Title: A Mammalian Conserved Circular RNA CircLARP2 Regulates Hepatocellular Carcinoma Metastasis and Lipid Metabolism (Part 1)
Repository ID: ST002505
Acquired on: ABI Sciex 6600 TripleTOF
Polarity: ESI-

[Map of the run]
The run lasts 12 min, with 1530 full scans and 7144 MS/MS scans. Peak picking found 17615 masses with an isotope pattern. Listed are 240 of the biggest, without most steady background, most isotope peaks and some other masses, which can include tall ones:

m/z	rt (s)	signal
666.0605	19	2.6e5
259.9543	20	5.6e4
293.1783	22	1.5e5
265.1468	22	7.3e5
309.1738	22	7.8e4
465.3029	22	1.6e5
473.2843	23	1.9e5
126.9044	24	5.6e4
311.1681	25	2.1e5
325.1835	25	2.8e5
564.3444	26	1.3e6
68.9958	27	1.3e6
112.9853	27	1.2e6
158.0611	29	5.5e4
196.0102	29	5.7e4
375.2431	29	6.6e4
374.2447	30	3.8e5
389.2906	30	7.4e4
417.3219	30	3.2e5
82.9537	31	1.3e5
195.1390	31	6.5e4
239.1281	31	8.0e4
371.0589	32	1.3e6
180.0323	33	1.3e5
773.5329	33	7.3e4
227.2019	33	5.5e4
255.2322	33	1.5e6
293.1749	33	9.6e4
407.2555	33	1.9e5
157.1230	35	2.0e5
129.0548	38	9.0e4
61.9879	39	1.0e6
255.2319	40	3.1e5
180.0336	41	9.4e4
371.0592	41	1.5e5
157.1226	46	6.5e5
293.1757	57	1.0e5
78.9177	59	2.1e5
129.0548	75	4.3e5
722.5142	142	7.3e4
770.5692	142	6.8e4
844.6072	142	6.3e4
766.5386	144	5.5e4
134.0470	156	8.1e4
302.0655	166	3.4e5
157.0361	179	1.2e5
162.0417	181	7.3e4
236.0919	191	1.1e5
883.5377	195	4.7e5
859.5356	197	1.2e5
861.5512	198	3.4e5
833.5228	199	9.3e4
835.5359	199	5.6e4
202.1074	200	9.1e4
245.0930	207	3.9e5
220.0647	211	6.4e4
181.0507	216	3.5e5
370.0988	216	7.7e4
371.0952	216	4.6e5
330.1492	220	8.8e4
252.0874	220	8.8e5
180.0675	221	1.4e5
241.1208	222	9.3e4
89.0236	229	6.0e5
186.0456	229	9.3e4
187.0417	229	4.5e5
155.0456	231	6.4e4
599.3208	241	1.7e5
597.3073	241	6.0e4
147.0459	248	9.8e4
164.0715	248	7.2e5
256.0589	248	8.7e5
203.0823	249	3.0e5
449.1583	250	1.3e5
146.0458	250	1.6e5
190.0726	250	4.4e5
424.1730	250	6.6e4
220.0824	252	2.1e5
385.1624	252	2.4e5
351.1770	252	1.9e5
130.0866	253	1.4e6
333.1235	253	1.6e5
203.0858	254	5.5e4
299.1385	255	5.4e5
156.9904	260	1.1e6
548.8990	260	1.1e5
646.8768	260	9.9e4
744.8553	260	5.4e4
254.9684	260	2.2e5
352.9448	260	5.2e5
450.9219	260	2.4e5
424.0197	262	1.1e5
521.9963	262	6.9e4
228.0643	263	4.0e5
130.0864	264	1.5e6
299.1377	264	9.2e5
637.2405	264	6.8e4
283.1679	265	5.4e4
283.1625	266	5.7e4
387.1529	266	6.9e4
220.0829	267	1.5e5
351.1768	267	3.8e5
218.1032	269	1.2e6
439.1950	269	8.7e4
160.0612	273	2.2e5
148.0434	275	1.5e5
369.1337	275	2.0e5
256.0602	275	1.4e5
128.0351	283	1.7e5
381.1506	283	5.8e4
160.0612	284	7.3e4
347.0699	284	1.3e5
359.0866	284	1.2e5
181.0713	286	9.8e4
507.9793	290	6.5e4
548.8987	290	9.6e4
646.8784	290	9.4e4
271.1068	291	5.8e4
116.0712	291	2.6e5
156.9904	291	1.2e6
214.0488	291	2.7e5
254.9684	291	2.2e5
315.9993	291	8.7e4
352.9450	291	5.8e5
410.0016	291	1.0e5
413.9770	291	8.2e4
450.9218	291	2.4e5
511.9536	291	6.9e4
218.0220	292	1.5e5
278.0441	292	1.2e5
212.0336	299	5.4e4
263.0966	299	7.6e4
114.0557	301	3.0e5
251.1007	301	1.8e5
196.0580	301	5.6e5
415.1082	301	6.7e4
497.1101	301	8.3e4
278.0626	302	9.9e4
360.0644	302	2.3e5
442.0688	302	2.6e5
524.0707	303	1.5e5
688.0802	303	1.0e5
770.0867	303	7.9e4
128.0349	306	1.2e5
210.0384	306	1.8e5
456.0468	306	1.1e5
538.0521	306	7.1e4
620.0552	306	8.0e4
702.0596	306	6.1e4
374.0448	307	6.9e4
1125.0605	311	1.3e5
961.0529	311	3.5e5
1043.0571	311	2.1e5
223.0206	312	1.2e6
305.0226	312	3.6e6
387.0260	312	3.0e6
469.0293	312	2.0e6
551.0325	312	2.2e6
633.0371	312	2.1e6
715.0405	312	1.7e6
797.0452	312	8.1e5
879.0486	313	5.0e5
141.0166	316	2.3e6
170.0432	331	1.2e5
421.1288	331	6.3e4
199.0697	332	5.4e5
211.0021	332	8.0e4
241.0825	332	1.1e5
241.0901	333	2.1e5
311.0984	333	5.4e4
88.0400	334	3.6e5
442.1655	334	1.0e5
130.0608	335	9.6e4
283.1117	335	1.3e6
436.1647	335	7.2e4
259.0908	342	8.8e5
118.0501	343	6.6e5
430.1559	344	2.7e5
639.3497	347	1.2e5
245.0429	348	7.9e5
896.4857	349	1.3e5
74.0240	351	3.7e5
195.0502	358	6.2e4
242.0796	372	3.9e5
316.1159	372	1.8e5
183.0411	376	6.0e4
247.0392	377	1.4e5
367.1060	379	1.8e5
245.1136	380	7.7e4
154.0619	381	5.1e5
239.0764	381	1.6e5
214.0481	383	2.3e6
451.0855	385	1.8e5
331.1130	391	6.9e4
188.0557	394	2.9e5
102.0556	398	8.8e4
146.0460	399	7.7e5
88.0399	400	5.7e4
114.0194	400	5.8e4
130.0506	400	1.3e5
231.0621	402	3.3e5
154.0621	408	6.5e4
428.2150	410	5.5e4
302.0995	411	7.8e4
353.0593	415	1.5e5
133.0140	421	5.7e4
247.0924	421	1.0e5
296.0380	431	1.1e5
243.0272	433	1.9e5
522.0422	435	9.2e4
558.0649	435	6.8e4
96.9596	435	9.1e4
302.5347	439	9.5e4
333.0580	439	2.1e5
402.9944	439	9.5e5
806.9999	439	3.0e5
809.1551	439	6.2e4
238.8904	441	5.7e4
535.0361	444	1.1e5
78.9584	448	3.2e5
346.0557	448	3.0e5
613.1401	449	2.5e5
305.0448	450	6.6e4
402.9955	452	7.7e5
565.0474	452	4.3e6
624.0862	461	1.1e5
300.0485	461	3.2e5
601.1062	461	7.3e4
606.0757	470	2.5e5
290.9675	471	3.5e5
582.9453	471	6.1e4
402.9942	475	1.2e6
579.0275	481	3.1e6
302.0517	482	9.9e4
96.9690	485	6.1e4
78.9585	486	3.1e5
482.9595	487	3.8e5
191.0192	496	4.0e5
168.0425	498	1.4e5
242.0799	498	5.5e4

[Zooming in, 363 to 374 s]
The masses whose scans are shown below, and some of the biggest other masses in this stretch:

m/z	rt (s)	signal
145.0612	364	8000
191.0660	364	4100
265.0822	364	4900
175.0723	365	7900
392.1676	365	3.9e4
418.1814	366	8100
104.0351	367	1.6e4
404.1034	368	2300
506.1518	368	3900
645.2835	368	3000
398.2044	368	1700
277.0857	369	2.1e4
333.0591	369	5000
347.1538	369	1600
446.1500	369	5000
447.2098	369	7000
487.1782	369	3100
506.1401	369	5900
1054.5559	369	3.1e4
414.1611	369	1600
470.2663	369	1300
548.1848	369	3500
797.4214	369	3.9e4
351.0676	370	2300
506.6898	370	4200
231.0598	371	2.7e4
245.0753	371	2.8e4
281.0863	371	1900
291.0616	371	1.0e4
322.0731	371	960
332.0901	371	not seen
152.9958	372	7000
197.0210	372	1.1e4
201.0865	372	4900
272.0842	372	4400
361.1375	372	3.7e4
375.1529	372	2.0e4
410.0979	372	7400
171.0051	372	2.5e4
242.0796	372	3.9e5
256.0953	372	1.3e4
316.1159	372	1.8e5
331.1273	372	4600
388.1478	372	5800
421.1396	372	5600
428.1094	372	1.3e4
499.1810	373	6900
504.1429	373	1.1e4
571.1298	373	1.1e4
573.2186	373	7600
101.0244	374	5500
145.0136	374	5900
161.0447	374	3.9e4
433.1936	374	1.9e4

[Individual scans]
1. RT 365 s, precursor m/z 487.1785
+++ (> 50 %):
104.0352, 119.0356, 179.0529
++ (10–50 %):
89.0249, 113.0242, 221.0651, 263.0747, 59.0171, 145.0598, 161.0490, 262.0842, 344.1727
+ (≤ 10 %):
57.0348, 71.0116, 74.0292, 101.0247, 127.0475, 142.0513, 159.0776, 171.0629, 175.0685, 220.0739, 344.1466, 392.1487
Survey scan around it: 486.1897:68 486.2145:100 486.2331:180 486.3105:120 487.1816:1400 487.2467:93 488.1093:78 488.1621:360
Fragments with one fitting formula: 113.0242 C5H5O3-, 104.0352 C3H6NO3-, 101.0247 C4H5O3-, 89.0249 C3H5O3-, 57.0348 C3H5O-. Formula: undetermined. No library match.

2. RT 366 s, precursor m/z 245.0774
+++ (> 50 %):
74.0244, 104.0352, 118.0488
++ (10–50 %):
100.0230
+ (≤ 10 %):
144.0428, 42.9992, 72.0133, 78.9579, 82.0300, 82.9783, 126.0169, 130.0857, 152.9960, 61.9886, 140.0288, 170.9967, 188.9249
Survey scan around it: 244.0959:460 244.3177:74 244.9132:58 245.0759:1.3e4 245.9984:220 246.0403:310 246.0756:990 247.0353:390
Fragments with one fitting formula: 104.0352 C3H6NO3-, 74.0244 C2H4NO2-. Formula: undetermined. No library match.

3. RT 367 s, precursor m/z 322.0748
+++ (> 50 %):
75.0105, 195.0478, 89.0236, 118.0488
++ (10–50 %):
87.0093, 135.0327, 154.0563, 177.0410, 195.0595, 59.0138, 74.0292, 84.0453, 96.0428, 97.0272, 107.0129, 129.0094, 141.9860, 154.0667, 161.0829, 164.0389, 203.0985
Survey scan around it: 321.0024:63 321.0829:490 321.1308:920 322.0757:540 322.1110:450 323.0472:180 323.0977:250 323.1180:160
Fragments with one fitting formula: 89.0236 C3H5O3-, 87.0093 C3H3O3-, 84.0453 C4H6NO-, 59.0138 C2H3O2-. Formula: undetermined. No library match. The spectrum may be mixed.

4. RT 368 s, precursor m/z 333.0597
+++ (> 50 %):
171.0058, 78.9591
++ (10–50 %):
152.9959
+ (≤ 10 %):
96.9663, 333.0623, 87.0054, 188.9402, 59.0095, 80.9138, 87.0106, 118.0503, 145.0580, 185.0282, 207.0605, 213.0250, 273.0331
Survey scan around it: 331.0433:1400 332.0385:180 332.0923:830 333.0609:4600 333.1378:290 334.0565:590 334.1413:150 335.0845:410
C9H18O11P-; most likely C9H19O11P as [M-H]-. No structure assigned.
Candidates for C9H19O11P [M-H]-, with the chance of each: Glycerylphosphoinositol, O=P(O)(OCC(O)CO)OC1C(O)C(O)C(O)C(O)C1O (0.10) | O=P(O)(OCC(O)CO)OC1OC(CO)C(O)C(O)C1O (0.03) | none of these (0.87)

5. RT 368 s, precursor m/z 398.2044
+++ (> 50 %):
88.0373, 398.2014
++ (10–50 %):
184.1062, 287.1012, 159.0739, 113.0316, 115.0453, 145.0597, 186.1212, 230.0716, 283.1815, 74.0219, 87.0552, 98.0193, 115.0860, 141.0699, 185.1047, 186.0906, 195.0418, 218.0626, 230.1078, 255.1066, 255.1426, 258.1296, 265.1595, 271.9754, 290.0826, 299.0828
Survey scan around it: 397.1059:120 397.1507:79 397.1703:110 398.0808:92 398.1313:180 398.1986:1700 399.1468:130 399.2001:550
Ion formula probably C17H28N5O6-.

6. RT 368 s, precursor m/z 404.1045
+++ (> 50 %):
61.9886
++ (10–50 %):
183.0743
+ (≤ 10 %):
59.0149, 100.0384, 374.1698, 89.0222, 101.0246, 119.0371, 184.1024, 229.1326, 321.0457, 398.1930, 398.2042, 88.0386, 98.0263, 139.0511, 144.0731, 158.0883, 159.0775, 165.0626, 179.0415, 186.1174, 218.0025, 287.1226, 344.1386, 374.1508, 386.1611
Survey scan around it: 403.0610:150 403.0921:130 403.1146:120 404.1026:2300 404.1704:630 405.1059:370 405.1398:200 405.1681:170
Ion formula probably C12H22NO14-.

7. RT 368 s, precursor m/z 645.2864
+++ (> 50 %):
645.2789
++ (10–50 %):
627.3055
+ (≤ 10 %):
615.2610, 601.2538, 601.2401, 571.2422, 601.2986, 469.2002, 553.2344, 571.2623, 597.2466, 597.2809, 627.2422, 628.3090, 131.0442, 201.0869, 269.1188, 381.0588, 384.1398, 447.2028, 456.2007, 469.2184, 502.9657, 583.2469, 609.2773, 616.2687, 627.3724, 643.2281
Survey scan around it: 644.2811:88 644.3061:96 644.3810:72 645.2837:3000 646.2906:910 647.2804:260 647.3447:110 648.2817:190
Losses from the precursor: CO2 to 601.2986, CH4S to 597.2809. Formula: undetermined. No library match.

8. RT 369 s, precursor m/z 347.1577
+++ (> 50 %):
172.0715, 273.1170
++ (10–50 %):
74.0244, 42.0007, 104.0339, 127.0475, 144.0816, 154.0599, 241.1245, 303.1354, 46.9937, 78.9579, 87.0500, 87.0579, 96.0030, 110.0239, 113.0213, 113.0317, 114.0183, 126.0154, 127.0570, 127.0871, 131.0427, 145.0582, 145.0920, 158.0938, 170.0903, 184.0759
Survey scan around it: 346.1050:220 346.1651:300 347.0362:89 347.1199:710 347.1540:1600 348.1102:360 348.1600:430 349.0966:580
Fragments with one fitting formula: 172.0715 C6H10N3O3-, 144.0816 C10H10N-, 114.0183 C4H4NO3-, 74.0244 C2H4NO2-. Formula: undetermined. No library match.

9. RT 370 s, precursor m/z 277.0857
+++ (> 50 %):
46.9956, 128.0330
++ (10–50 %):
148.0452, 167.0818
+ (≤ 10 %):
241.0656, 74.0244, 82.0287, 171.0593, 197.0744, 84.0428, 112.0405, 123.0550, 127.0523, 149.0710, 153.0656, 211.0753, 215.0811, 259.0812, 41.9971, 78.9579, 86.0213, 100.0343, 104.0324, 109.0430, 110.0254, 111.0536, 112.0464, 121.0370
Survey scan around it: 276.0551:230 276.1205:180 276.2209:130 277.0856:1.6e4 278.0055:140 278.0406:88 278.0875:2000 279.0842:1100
Composition C10H17N2O5S-; not identified further.

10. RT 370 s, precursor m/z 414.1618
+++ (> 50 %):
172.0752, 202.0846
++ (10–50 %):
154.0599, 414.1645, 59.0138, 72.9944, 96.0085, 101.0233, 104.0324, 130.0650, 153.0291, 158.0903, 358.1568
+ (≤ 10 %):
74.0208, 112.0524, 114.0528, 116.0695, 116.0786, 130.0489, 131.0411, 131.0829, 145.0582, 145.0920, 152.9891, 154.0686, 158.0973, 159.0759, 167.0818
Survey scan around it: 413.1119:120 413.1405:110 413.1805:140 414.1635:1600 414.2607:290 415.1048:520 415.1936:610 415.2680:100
Fragments with one fitting formula: 158.0973 C11H12N-, 59.0138 C2H3O2-. Formula: undetermined. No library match.

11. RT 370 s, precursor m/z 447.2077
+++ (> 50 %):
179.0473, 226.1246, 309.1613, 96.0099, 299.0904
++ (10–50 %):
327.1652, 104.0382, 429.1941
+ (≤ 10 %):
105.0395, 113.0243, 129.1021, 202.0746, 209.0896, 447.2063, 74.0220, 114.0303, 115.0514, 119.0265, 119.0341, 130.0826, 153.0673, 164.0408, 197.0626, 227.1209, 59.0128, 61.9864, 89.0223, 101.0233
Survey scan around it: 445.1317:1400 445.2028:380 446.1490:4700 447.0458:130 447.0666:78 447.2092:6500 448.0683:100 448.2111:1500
Losses from the precursor: H2O to 429.1941. Fragments with one fitting formula: 113.0243 C5H5O3-, 96.0099 C4H2NO2-. Ranked ion formulas (unconfirmed): C22H31N4O4S-, score 0.37. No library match.

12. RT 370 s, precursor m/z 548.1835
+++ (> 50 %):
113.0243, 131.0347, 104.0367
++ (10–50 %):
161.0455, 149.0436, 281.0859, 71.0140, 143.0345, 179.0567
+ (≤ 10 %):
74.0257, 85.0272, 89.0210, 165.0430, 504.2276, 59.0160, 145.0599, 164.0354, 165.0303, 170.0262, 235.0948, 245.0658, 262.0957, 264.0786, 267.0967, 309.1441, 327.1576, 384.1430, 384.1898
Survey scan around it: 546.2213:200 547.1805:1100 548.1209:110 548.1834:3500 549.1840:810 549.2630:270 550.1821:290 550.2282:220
Fragments with one fitting formula: 113.0243 C5H5O3-, 74.0257 C2H4NO2-, 71.0140 C3H3O2-. Ranked ion formulas (unconfirmed): C32H26N3O6-, score 0.09. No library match.

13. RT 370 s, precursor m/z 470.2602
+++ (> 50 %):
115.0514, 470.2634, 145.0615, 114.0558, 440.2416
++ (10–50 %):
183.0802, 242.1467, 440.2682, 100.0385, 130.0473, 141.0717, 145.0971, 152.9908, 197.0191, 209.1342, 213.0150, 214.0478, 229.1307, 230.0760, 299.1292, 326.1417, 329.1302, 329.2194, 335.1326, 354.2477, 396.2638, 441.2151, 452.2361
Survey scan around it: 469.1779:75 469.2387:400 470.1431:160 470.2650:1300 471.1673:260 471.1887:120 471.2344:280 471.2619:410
Fragments with one fitting formula: 145.0971 C6H13N2O2-, 141.0717 C11H9-, 114.0558 C5H8NO2-. Formula: undetermined. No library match.

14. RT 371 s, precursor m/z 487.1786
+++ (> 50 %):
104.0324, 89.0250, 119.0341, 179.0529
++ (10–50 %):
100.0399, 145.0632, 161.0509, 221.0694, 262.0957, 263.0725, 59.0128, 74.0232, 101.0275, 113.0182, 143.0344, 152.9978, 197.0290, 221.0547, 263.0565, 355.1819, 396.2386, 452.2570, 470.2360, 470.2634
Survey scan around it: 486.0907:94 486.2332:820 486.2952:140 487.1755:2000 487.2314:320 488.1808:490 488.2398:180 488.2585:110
Fragments with one fitting formula: 100.0399 C4H6NO2-, 89.0250 C3H5O3-, 59.0128 C2H3O2-. Formula: undetermined. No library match.

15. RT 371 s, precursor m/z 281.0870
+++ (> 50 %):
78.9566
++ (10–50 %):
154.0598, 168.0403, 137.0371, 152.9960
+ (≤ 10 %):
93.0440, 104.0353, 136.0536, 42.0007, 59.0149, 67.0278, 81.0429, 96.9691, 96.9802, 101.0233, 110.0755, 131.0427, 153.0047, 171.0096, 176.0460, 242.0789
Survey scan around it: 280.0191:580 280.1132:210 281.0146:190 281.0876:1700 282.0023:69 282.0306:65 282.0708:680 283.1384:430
Fragments with one fitting formula: 168.0403 C6H6N3O3-, 104.0353 C3H6NO3-. Formula: undetermined. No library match.

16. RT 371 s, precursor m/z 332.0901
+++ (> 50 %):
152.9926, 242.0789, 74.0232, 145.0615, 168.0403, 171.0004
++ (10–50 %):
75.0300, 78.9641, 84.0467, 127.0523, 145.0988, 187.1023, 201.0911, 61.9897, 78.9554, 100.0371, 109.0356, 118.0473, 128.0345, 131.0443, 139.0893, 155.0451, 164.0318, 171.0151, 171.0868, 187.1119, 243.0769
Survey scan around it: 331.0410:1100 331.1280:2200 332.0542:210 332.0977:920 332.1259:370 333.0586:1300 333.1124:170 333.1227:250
Fragments with one fitting formula: 168.0403 C6H6N3O3-, 84.0467 C4H6NO-. Formula: undetermined. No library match.

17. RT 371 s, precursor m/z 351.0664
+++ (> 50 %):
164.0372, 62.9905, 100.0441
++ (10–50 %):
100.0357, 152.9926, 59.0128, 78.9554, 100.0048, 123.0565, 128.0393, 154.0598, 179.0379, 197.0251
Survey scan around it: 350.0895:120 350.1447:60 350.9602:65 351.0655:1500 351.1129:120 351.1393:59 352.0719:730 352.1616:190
Fragments with one fitting formula: 100.0048 C3H2NO3-, 59.0128 C2H3O2-. Formula: undetermined. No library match.

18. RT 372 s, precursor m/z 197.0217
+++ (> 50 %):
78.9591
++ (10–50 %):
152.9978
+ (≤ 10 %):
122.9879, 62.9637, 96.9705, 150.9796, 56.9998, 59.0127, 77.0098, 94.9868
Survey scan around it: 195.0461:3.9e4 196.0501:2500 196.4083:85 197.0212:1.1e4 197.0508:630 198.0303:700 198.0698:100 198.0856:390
C5H10O6P-; most likely C5H11O6P as [M-H]-. No structure assigned. Likely class: Glycerophospholipids.
Candidates for C5H11O6P [M-H]-, with the chance of each: C=COP(=O)(O)OCC(O)CO (in silico) (0.07) | (3-ethenoxy-2-hydroxypropyl) dihydrogen phosphate, C=COCC(O)COP(=O)(O)O (0.04) | none of these (0.89)

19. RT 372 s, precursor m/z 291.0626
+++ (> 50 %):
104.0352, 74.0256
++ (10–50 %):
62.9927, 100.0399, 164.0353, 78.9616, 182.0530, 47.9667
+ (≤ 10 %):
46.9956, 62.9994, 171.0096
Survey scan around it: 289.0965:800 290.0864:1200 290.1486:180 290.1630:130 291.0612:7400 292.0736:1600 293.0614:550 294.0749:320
Fragments with one fitting formula: 104.0352 C3H6NO3-, 100.0399 C4H6NO2-, 74.0256 C2H4NO2-. Formula: undetermined. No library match.

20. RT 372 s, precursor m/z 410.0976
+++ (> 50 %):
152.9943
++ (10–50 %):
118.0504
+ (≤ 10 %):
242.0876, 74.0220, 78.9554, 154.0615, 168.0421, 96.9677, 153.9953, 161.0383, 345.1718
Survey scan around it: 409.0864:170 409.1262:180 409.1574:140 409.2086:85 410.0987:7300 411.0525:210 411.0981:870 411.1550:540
Fragments with one fitting formula: 118.0504 C4H8NO3-. Formula: undetermined. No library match.

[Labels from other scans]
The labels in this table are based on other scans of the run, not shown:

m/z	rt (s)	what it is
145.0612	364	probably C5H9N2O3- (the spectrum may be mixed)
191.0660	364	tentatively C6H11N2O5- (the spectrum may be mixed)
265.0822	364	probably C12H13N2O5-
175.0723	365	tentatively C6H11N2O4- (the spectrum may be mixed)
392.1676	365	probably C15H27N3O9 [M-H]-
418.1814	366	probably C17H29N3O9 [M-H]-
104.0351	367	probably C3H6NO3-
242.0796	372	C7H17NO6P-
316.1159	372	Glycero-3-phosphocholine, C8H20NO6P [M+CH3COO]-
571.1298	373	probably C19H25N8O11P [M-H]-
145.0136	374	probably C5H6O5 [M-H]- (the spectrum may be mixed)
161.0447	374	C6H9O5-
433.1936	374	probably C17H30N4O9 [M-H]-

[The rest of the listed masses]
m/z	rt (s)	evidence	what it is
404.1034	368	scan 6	tentatively C12H22NO14-
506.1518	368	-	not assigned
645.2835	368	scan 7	not assigned
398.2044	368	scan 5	tentatively C17H28N5O6-
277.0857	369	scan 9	probably C10H17N2O5S-
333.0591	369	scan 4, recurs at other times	probably C9H19O11P [M-H]- (perhaps background, or a peak's tail)
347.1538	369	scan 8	not assigned
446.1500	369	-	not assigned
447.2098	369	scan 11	not assigned
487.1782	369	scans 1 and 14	not assigned
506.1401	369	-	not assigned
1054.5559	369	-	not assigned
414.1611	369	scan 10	not assigned
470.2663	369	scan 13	not assigned
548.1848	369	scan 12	not assigned
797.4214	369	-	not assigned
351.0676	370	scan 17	not assigned
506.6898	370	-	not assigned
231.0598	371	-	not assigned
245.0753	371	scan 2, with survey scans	probably an isotope peak of 242.0796
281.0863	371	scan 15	not assigned
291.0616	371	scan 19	not assigned
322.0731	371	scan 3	not assigned
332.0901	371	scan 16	not assigned
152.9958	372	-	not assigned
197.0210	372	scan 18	probably C5H11O6P [M-H]-
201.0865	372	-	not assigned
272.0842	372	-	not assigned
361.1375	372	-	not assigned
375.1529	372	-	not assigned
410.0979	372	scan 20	not assigned
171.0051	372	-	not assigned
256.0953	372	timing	probably [M-H]- of the molecule that gives 316.1159 (Glycero-3-phosphocholine)
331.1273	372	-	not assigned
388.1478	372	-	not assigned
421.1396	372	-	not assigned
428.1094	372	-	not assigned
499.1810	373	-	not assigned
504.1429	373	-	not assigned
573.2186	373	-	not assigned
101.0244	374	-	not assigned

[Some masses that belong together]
- At 372 s, 2 masses probably come from one molecule, Glycero-3-phosphocholine (C8H20NO6P): 316.1159 [M+CH3COO]- and 256.0953 [M-H]-.